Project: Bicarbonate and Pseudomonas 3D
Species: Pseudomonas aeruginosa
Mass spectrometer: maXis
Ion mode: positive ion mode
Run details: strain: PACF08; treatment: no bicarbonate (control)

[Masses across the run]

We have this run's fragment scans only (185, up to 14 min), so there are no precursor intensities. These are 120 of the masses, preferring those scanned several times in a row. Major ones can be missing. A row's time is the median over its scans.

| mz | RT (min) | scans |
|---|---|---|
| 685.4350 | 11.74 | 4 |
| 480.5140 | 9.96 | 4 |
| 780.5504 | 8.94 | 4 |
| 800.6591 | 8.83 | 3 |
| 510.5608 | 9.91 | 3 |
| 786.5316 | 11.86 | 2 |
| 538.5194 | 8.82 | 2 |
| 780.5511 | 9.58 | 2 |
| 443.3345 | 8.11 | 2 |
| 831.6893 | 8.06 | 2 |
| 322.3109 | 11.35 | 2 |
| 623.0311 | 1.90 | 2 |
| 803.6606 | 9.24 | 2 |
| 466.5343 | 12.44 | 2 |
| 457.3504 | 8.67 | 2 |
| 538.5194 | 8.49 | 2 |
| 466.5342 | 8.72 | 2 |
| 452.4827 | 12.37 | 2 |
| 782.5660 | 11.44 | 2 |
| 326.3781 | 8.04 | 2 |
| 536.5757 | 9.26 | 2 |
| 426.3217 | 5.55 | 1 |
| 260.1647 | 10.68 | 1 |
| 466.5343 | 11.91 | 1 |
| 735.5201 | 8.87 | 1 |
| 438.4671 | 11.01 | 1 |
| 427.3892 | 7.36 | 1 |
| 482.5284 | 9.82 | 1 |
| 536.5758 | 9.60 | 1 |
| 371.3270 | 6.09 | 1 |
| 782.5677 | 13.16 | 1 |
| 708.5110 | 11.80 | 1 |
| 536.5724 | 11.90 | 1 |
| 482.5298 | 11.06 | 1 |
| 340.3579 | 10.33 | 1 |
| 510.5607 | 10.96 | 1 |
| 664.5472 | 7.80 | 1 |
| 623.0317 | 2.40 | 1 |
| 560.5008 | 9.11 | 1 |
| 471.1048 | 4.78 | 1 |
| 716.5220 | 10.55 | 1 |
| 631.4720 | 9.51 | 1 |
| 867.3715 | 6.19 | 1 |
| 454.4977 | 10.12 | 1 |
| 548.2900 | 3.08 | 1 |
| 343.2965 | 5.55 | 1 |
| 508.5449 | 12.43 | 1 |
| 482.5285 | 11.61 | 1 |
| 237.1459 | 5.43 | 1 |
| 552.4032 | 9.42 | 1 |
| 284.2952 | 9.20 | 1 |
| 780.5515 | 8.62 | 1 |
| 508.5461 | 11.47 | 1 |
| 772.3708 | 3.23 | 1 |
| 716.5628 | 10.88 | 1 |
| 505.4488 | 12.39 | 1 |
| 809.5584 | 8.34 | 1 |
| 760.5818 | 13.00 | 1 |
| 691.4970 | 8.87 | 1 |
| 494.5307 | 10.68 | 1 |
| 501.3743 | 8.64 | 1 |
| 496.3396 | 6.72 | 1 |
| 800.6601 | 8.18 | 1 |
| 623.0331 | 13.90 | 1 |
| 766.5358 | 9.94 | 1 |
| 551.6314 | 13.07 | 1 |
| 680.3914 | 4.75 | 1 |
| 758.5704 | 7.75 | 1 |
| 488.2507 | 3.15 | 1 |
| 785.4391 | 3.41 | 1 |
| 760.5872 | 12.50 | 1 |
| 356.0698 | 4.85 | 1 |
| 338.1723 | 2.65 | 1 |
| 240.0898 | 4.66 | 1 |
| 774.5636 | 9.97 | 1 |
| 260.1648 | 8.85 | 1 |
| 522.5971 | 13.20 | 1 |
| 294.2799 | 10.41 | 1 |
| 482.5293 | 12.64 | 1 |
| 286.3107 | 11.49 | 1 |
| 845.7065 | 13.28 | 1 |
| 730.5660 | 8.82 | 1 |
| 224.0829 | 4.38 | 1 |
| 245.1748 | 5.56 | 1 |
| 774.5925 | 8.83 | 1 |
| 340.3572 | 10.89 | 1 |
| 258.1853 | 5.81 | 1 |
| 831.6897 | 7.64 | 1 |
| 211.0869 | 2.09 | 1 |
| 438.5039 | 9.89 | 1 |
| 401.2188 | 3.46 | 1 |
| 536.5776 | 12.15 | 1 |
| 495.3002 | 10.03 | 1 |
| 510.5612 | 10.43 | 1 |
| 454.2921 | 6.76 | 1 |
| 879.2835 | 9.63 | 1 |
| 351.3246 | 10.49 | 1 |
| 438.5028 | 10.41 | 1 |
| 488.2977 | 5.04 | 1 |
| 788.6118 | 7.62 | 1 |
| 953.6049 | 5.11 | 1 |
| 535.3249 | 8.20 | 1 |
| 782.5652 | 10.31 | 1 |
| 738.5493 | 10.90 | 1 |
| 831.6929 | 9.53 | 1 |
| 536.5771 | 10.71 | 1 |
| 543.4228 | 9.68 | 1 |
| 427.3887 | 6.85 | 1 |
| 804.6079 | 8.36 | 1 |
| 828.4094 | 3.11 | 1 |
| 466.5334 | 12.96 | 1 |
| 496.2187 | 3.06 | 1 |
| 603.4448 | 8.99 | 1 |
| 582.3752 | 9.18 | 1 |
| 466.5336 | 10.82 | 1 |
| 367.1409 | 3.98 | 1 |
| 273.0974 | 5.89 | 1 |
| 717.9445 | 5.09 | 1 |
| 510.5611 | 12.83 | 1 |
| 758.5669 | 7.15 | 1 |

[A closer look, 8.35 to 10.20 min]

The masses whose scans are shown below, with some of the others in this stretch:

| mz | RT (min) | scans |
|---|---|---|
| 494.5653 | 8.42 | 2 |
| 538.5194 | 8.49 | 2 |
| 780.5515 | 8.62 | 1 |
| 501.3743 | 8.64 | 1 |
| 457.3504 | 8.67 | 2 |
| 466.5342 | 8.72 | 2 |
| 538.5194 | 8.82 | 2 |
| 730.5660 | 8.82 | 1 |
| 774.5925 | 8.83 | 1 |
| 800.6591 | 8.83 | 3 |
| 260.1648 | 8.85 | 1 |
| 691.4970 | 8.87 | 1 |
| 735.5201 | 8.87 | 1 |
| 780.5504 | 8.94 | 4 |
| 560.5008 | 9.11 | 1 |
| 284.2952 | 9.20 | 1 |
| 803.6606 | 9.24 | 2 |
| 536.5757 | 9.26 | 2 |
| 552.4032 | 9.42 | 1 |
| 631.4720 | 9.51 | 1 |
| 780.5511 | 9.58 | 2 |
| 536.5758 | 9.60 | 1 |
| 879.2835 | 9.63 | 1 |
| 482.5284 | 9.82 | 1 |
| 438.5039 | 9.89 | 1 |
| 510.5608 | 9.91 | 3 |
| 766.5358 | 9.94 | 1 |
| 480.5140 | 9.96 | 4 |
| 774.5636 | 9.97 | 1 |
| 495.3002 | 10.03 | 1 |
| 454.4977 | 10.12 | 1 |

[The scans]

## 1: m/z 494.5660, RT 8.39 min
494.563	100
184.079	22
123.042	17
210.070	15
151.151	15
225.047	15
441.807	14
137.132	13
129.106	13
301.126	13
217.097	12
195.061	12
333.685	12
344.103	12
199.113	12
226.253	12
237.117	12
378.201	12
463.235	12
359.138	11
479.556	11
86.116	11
Best ion formula, uncertain: C34H72N+. Some main peaks are unassigned, so the spectrum may be mixed.

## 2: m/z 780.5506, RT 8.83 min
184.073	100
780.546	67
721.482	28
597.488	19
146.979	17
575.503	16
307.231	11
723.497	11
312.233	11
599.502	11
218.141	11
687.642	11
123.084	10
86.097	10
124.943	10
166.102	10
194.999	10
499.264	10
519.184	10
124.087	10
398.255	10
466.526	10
A weak lead: PC 36:4;O, C44H80NO9P, [M+H-H2O]+. Estimated probability 0.58.
Peak assignments: 86.097 = C5H12N+; 184.073 = C5H15NO4P+; 307.231 = C22H29N+•; 312.233 = C21H30NO+; 575.503 = C37H67O4+; 599.502 = C39H67O4+; 721.482 = C41H70O8P+; 723.497 = C41H72O8P+; 780.546 = precursor

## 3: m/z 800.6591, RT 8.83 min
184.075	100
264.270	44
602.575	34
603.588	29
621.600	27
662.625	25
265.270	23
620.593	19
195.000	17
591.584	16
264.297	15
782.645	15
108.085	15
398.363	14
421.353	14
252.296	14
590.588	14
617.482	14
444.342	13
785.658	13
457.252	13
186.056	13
Mass differences fit H2O to 782.645, C6H12O6 to 620.593. Formula: undetermined. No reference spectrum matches.

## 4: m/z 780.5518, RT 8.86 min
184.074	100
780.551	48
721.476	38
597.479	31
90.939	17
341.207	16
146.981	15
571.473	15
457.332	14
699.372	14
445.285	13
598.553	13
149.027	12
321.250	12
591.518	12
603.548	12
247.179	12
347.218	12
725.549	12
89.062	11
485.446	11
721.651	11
Best ion formula, uncertain: C44H79NO8P+. Estimated probability 0.75. Class: Glycerophospholipids.
Peak assignments: 341.207 = C15H34O6P+; 445.285 = C27H42O3P+; 457.332 = C29H45O4+; 571.473 = C37H63O4+; 598.553 = C40H72NO2+; 721.476 = C41H70O8P+; 725.549 = C42H78O7P+; 780.551 = precursor

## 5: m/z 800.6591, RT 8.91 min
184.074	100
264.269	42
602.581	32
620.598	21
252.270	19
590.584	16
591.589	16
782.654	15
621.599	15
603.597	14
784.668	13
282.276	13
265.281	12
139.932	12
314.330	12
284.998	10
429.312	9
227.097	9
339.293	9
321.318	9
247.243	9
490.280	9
Mass differences fit C6H12O6 to 620.598. Formula: undetermined. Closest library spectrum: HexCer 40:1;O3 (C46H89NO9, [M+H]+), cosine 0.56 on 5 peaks; too weak to name it.

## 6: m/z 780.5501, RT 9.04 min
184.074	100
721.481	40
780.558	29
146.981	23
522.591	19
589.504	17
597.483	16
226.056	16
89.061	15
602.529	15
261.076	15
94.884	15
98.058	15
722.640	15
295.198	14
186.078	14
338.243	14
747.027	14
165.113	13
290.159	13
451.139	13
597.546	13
Best ion formula, uncertain: C44H79NO8P+. Estimated probability 0.58.
Peak assignments: 165.113 = C7H17O4+; 184.074 = C5H15NO4P+; 261.076 = C14H13O5+; 338.243 = C16H37NO4P+; 597.546 = C37H73O5+; 721.481 = C41H70O8P+; 780.558 = precursor

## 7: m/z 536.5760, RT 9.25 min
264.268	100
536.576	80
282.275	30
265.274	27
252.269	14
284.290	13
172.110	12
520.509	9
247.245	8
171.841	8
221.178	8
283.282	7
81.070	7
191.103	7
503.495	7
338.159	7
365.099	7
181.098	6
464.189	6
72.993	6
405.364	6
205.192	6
Best ion formula, uncertain: C36H74NO+. Estimated probability 0.60.
Peak assignments: 81.070 = C6H9+; 252.269 = C17H34N+; 264.268 = C18H34N+; 536.576 = precursor

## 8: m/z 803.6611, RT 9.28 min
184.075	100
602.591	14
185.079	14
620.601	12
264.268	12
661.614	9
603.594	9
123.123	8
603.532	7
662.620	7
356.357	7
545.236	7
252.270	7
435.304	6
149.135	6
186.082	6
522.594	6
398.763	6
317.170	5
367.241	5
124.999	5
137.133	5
Best ion formula, uncertain: C45H92N2O7P+.
Peak assignments: 137.133 = C10H17+; 184.075 = C12H10NO+; 252.270 = C17H34N+; 264.268 = C18H34N+; 522.594 = C36H76N+; 662.620 = C39H85NO4P+

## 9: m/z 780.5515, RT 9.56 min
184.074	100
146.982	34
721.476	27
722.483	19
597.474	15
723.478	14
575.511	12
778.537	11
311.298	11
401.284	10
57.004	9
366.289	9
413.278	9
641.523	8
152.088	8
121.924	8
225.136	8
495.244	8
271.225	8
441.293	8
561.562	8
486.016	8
Probably PC 36:5, C44H78NO8P, as [M+H]+. Estimated probability 0.78.
Peak assignments: 271.225 = C16H31O3+; 413.278 = C23H42O4P+; 561.562 = C38H73O2+; 641.523 = C38H74O5P+; 721.476 = C41H70O8P+; 722.483 = C41H71O8P+•; 723.478 = C40H70NO8P+•

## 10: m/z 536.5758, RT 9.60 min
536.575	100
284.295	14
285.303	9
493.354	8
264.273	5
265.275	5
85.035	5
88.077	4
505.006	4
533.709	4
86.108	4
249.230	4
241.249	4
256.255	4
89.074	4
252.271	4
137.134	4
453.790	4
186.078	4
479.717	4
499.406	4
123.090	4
Best ion formula, uncertain: C36H74NO+.

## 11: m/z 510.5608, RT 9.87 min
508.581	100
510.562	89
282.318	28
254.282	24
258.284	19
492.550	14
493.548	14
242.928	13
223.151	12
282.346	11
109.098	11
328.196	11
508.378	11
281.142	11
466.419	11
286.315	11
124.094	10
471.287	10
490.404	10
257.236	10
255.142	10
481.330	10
Best ion formula, uncertain: C34H72NO+. Some main peaks are unassigned, so the spectrum may be mixed.

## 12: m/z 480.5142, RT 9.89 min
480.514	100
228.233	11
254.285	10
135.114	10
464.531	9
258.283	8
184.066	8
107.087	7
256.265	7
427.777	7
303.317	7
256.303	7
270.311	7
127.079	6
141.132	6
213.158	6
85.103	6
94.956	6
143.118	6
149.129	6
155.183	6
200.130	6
Best ion formula, uncertain: C32H66NO+.

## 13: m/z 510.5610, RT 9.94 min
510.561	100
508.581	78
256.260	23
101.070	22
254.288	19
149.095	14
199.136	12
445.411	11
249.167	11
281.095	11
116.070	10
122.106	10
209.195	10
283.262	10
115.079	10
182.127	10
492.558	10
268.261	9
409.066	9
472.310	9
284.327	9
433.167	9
Best ion formula, uncertain: C34H72NO+. A better scan would help confirm this. Some main peaks are unassigned, so the spectrum may be mixed.

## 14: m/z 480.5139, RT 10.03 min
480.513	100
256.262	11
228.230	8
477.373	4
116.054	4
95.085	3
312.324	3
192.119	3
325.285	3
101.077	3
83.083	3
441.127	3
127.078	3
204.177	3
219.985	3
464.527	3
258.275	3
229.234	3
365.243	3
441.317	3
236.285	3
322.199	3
Best ion formula, uncertain: C32H66NO+.

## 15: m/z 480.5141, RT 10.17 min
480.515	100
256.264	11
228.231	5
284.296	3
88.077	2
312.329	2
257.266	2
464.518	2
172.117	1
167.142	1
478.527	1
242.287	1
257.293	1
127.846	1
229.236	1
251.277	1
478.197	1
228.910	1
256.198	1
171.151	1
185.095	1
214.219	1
Ion C32H66NO+, likely [M+H]+ of C32H65NO; structure open. Estimated probability 0.85. Class: Fatty Acyls.
Peak assignments: 88.077 = C4H10NO+; 167.142 = C11H19O+; 228.231 = C14H30NO+; 256.264 = C16H34NO+; 284.296 = C18H38NO+; 480.515 = precursor
Chance of each structure for C32H65NO [M+H]+: N-hexadecylhexadecanamide, CCCCCCCCCCCCCCCCNC(=O)CCCCCCCCCCCCCCC 38%; N-octadecyltetradecanamide, CCCCCCCCCCCCCCCCCCNC(=O)CCCCCCCCCCCCC 16%; none of these 46%

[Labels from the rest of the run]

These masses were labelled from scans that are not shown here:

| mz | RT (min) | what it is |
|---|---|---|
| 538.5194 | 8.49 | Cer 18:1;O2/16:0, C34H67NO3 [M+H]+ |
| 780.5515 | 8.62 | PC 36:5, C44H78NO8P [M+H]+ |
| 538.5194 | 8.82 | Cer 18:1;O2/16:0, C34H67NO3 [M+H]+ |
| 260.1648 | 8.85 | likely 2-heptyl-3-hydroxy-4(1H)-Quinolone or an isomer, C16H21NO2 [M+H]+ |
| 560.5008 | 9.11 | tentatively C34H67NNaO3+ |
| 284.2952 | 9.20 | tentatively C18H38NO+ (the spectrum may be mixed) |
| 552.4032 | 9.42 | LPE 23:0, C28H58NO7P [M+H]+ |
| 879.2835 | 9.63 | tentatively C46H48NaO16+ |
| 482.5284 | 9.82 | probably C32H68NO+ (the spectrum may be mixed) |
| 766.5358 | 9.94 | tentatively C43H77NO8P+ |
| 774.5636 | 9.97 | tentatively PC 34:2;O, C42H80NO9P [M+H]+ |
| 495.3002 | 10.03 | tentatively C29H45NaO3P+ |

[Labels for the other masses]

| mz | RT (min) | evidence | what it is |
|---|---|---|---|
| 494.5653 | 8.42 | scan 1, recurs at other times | tentatively C34H72N+ (the spectrum may be mixed) (perhaps background, or a peak's tail) |
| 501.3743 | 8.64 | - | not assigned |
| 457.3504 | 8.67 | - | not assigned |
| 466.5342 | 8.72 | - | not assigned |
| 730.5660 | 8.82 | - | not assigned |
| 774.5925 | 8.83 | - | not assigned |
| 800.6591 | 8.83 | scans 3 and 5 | not assigned |
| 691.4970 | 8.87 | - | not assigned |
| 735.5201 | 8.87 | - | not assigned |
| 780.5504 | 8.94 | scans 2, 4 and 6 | tentatively PC 36:4;O, C44H80NO9P [M+H-H2O]+ |
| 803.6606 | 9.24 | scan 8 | tentatively C45H92N2O7P+ |
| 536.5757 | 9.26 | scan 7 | tentatively C36H74NO+ |
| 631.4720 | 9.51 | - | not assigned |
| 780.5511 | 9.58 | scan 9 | likely PC 36:5, C44H78NO8P [M+H]+ |
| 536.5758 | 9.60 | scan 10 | tentatively C36H74NO+ |
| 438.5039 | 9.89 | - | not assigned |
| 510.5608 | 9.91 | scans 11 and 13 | tentatively C34H72NO+ (the spectrum may be mixed) |
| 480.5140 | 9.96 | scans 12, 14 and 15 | probably C32H65NO [M+H]+ |
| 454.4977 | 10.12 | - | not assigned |